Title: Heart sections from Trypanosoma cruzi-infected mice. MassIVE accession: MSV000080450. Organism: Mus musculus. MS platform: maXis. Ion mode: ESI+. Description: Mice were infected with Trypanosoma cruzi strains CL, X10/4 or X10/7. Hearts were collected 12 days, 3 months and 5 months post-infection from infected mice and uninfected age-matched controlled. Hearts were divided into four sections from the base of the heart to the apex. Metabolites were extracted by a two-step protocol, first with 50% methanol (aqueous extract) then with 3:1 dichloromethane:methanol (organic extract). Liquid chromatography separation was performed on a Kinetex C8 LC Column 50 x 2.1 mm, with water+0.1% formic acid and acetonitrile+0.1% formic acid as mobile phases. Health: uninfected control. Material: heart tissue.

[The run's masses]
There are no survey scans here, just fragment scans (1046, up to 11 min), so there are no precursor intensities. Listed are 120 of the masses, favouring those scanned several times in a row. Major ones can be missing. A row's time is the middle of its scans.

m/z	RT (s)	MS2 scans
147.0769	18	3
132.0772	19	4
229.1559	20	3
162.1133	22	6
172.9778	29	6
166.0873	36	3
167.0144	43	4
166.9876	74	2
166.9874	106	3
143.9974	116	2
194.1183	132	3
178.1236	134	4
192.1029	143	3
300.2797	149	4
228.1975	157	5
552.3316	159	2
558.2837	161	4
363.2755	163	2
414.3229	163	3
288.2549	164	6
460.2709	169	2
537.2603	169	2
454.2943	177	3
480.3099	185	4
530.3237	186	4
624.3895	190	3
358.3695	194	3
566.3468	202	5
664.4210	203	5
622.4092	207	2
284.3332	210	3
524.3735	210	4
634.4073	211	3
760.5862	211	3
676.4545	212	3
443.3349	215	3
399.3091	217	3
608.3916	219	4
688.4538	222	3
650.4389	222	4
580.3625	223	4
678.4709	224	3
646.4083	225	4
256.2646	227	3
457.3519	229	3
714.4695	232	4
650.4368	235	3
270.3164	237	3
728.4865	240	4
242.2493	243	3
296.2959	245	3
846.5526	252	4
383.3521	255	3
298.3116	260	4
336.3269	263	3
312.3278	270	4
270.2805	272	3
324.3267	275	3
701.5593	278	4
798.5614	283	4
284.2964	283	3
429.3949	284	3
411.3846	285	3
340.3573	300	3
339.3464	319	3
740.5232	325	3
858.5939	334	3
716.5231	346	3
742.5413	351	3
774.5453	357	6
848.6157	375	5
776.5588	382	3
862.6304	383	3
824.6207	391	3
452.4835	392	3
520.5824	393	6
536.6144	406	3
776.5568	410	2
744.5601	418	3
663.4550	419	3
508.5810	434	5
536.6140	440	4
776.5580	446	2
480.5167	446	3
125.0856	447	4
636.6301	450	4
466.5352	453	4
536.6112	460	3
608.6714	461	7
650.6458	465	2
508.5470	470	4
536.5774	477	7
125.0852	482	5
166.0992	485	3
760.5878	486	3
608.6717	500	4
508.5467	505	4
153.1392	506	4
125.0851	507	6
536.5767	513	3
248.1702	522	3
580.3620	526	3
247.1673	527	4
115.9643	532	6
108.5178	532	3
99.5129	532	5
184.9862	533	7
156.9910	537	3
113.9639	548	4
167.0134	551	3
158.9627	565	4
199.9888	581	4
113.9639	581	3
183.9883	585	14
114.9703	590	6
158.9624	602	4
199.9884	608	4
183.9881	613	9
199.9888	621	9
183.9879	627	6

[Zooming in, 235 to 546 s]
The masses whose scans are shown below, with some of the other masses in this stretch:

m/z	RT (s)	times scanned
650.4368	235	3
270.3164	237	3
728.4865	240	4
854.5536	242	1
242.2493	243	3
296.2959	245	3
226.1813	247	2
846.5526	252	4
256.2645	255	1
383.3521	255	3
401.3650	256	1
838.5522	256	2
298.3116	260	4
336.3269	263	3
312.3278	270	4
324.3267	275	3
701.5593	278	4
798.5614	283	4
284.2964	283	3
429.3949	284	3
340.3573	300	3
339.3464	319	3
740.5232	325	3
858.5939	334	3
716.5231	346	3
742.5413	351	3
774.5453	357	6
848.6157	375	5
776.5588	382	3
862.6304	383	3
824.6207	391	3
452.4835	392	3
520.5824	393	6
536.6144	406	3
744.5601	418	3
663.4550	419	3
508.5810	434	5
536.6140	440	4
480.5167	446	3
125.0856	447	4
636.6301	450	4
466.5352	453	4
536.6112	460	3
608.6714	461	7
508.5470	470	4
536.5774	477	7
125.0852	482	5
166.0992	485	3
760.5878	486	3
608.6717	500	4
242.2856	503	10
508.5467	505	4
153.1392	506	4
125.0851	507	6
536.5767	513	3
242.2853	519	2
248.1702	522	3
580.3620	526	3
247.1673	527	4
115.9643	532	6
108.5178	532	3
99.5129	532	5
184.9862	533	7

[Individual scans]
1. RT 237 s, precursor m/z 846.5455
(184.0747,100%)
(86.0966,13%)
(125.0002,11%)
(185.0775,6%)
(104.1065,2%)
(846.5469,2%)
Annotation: A weak lead: PC 36:4;O4, C44H80NO12P, [M+H]+. (p = 0.51).
Fragment ions: m/z 86.0966 C5H12N+; m/z 846.5469 C44H81NO12P+ precursor

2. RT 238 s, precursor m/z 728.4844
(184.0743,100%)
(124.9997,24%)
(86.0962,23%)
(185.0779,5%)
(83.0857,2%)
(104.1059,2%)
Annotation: Fragments with one fitting formula: 86.0962 C5H12N+. Candidate ion formulas, none certain: C37H72NNaO9P+ 0.12. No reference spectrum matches.

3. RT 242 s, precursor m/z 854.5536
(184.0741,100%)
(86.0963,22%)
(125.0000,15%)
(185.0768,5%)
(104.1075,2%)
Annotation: A weak lead: PC 38:6;O3, C46H80NO11P, [M+H]+. (p = 0.64).
Fragment ions: m/z 86.0963 C5H12N+

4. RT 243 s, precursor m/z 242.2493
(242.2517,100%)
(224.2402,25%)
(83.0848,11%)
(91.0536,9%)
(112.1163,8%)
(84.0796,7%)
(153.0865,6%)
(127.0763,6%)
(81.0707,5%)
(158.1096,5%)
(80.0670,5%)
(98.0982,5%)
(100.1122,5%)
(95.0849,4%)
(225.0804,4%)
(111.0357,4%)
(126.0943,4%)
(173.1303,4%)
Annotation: Mass differences fit H2O to 224.2402. Fragments with one fitting formula: 100.1122 C6H14N+, 83.0848 C6H11+. Formula: undetermined. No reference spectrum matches.

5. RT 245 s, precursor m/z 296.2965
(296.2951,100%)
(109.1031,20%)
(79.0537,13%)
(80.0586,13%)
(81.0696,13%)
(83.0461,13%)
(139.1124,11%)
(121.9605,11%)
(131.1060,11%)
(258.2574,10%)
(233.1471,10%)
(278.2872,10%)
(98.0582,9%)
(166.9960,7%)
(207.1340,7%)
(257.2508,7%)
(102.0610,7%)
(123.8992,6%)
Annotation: Tentative composition C19H38NO+. This scan alone may not settle the call.

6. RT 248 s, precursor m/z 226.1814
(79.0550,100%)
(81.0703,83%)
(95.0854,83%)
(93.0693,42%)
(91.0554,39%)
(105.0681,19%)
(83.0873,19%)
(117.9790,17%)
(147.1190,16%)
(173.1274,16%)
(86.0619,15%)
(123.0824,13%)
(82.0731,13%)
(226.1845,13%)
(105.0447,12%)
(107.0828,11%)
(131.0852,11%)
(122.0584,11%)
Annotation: Tentative composition C13H24NO2+. This scan alone may not settle the call. (p = 0.88).
Fragment ions: m/z 79.0550 C6H7+; m/z 81.0703 C6H9+; m/z 91.0554 C7H7+; m/z 93.0693 C7H9+; m/z 95.0854 C7H11+; m/z 131.0852 C10H11+

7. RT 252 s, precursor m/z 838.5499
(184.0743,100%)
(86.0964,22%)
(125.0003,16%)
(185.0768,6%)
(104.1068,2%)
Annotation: Tentative composition C44H82NNaO10P+. This ion alone may not settle the call. (p = 0.53).
Fragment ions: m/z 86.0964 C5H12N+

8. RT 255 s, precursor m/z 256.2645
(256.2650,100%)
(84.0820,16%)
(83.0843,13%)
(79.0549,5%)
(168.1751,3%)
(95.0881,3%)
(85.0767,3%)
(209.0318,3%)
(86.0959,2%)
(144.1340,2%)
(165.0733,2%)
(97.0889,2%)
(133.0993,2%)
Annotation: Tentative composition C16H34NO+. This scan alone may not settle the call. (p = 0.73).
Fragment ions: m/z 79.0549 C6H7+; m/z 83.0843 C6H11+; m/z 84.0820 C5H10N+; m/z 86.0959 C5H12N+; m/z 168.1751 C11H22N+ loss of C5H12O; m/z 256.2650 C16H34NO+ precursor

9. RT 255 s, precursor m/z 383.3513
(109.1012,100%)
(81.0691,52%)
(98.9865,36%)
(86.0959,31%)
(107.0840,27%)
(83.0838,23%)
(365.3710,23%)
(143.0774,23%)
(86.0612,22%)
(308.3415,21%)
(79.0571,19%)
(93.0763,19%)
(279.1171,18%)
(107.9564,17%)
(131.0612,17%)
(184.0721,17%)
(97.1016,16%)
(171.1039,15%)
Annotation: Fragments with one fitting formula: 109.1012 C8H13+, 97.1016 C7H13+, 86.0959 C5H12N+, 86.0612 C4H8NO+. Formula: undetermined. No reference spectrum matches.

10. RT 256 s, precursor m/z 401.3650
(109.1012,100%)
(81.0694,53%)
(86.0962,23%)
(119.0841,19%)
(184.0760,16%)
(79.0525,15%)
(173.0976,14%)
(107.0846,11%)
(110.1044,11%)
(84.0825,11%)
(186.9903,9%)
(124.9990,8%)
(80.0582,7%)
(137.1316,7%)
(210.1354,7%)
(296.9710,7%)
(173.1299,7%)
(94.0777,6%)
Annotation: Fragments with one fitting formula: 109.1012 C8H13+, 86.0962 C5H12N+. Candidate ion formulas, none certain: C25H45N4+ 0.11. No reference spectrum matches.

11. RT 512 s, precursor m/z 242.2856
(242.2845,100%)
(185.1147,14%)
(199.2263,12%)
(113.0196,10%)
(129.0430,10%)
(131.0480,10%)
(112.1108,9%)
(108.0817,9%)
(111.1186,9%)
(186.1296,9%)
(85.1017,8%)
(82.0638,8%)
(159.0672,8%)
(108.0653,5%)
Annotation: Tentative composition C16H36N+. This scan alone may not settle the call.

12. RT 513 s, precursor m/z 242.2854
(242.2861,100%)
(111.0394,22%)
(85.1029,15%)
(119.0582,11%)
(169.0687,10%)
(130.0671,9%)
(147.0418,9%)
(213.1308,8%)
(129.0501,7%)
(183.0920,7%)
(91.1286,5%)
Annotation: Tentative composition C16H36N+. This scan alone may not settle the call.

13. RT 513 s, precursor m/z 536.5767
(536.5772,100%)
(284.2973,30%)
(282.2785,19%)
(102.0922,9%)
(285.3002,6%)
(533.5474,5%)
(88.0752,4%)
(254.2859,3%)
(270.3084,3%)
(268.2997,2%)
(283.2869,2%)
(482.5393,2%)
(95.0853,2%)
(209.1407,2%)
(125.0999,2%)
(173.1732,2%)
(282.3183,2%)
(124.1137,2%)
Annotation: C36H74NO+; most likely C36H73NO as [M+H]+. No structure assigned. (p = 0.75). Class: Fatty Acyls.
Fragment ions: m/z 88.0752 C4H10NO+; m/z 95.0853 C7H11+; m/z 102.0922 C5H12NO+; m/z 254.2859 C17H36N+; m/z 268.2997 C18H38N+; m/z 282.2785 C18H36NO+; m/z 282.3183 C19H40N+; m/z 284.2973 C18H38NO+; m/z 536.5772 C36H74NO+ precursor
Structure candidates for C36H73NO [M+H]+, most likely first: N-octadecyloctadecanamide, CCCCCCCCCCCCCCCCCCNC(=O)CCCCCCCCCCCCCCCCC, p=0.38; 16-methyl-N-(16-methylheptadecyl)heptadecanamide, CC(C)CCCCCCCCCCCCCCCNC(=O)CCCCCCCCCCCCCCC(C)C, p=0.04; not listed, p=0.58

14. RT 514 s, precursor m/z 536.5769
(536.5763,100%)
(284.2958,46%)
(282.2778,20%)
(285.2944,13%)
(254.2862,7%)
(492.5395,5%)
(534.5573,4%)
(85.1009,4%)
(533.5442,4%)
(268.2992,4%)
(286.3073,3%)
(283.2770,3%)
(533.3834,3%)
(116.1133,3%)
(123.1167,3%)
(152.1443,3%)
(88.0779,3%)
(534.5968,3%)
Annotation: C36H74NO+; most likely C36H73NO as [M+H]+. No structure assigned. (p = 0.75). Class: Fatty Acyls.
Fragment ions: m/z 85.1009 C6H13+; m/z 123.1167 C9H15+; m/z 152.1443 C10H18N+; m/z 254.2862 C17H36N+; m/z 268.2992 C18H38N+; m/z 282.2778 C18H36NO+; m/z 284.2958 C18H38NO+; m/z 536.5763 C36H74NO+ precursor
Structure candidates for C36H73NO [M+H]+, most likely first: N-octadecyloctadecanamide, CCCCCCCCCCCCCCCCCCNC(=O)CCCCCCCCCCCCCCCCC, p=0.43; 16-methyl-N-(16-methylheptadecyl)heptadecanamide, CC(C)CCCCCCCCCCCCCCCNC(=O)CCCCCCCCCCCCCCC(C)C, p=0.05; not listed, p=0.52

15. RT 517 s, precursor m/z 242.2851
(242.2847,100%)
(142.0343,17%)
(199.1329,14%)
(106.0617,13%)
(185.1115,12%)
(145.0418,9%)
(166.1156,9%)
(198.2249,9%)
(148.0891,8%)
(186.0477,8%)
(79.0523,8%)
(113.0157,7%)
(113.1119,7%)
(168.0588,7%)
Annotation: Tentative composition C16H36N+. This scan alone may not settle the call.

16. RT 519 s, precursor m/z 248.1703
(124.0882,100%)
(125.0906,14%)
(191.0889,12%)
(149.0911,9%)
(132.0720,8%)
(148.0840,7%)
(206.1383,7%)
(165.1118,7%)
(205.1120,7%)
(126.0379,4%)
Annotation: Tentative composition C12H19N6+. The selected precursor is its M+1 isotope peak. (p = 0.89)

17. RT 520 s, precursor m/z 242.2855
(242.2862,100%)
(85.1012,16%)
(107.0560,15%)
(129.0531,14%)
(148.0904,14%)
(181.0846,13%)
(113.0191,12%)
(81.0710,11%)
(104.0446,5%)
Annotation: Tentative composition C16H36N+.

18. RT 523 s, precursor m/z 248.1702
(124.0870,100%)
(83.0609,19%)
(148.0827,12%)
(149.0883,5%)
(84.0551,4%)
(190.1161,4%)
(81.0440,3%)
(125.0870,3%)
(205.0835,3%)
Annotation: Composition C12H19N6+; not identified further. The selected precursor is its M+1 isotope peak. (p = 0.97)

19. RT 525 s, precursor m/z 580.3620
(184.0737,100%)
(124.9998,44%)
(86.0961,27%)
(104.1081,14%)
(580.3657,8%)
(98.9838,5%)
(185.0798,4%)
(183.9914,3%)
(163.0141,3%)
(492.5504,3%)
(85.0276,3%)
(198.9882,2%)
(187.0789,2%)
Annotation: C28H55NO9P+; most likely C28H54NO9P as [M+H]+. No structure assigned. (p = 0.77). Class: Glycerophospholipids. This scan alone may not settle the call.
Fragment ions: m/z 86.0961 C5H12N+; m/z 98.9838 H4O4P+; m/z 104.1081 C5H14NO+; m/z 580.3657 C28H55NO9P+ precursor

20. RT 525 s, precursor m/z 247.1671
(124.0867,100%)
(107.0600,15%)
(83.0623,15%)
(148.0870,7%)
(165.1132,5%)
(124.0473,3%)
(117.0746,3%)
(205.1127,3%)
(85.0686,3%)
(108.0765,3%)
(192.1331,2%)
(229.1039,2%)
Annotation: Tentative composition C12H19N6+. (p = 0.74).
Fragment ions: m/z 107.0600 C6H7N2+; m/z 124.0867 C6H10N3+; m/z 148.0870 C8H10N3+ loss of C4H9N3; m/z 165.1132 C8H13N4+ loss of C4H6N2

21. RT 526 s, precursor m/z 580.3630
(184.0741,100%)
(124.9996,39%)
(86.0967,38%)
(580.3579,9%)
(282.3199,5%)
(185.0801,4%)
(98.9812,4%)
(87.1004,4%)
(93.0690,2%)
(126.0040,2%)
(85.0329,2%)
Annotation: C28H55NO9P+; most likely C28H54NO9P as [M+H]+. No structure assigned. (p = 0.91). Class: Glycerophospholipids.
Fragment ions: m/z 86.0967 C5H12N+; m/z 580.3579 C28H55NO9P+ precursor

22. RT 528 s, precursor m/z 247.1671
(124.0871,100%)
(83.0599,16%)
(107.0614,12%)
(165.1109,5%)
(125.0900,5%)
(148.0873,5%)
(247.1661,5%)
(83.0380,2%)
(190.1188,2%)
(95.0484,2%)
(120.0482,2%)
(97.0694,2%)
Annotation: Tentative composition C12H19N6+. (p = 0.74).
Fragment ions: m/z 83.0599 C4H7N2+; m/z 107.0614 C6H7N2+; m/z 124.0871 C6H10N3+; m/z 148.0873 C8H10N3+ loss of C4H9N3; m/z 247.1661 C12H19N6+ precursor

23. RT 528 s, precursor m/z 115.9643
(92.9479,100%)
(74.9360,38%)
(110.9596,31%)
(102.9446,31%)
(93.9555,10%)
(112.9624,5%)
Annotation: Likely inorganic or metal-containing ion. (p = 0.80)

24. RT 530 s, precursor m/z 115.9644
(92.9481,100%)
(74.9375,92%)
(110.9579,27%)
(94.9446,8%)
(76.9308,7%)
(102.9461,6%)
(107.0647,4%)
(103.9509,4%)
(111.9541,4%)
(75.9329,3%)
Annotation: Likely inorganic or metal-containing ion. (p = 0.80)

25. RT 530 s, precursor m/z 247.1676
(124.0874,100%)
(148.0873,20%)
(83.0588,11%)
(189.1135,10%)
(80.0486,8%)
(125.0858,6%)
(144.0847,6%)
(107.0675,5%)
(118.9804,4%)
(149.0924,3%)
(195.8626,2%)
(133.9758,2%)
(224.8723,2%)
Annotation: Composition C12H19N6+; not identified further. This scan alone may not settle the call. (p = 0.92).
Fragment ions: m/z 80.0486 C5H6N+; m/z 124.0874 C6H10N3+; m/z 148.0873 C8H10N3+ loss of C4H9N3; m/z 189.1135 C10H13N4+ loss of C2H6N2

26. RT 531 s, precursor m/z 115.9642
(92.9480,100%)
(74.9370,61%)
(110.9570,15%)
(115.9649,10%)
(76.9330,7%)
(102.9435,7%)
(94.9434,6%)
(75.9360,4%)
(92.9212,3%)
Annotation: Likely inorganic or metal-containing ion. (p = 0.80)

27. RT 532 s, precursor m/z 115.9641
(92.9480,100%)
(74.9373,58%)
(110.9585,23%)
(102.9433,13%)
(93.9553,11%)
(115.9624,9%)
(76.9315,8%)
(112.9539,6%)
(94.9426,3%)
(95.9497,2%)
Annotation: Likely inorganic or metal-containing ion. (p = 0.80)

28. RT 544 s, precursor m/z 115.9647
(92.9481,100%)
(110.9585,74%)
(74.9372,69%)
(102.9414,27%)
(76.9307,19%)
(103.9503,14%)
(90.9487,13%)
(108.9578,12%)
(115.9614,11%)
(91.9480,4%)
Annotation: Likely inorganic or metal-containing ion. (p = 0.80)

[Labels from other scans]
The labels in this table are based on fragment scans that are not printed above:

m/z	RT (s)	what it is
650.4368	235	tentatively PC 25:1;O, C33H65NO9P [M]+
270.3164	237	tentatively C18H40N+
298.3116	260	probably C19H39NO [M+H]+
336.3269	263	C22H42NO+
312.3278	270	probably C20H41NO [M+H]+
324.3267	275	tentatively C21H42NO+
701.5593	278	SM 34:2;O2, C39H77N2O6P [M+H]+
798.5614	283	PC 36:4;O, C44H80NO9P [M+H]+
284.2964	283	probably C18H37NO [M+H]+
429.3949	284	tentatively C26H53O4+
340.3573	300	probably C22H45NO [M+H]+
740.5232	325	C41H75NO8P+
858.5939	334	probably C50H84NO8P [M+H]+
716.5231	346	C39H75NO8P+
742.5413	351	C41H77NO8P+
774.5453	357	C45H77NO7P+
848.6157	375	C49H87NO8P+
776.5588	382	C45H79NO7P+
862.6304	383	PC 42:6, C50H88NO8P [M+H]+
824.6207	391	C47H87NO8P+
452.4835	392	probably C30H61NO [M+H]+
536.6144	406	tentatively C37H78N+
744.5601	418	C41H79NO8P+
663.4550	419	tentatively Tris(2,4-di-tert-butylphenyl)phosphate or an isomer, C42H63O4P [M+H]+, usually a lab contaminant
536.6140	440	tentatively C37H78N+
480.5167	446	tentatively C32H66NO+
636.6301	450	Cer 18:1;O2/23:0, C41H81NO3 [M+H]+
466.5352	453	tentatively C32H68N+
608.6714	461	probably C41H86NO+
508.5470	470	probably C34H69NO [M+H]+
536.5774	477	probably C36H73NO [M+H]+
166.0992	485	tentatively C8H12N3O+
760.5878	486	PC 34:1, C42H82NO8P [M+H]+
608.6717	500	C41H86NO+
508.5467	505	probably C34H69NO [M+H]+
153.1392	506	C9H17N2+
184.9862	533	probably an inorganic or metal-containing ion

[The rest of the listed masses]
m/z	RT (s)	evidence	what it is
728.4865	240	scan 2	unknown
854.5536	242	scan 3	tentatively PC 38:6;O3, C46H80NO11P [M+H]+
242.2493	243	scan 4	unknown
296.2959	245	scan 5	tentatively C19H38NO+
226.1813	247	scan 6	tentatively C13H24NO2+
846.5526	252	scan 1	tentatively PC 36:4;O4, C44H80NO12P [M+H]+
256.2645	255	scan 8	tentatively C16H34NO+
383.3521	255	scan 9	unknown
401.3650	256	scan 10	unknown
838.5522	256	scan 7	tentatively C44H82NNaO10P+
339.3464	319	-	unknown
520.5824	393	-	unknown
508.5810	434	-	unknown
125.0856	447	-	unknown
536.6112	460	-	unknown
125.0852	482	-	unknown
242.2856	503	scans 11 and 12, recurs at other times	tentatively C16H36N+ (perhaps background, or a peak's tail)
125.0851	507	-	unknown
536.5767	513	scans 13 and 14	probably C36H73NO [M+H]+
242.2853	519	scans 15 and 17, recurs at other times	tentatively C16H36N+ (perhaps background, or a peak's tail)
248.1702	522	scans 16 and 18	perhaps an isotope peak of C12H19N6+
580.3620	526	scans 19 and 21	probably C28H54NO9P [M+H]+
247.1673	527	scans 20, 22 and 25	tentatively C12H19N6+
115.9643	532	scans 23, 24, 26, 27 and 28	probably an inorganic or metal-containing ion
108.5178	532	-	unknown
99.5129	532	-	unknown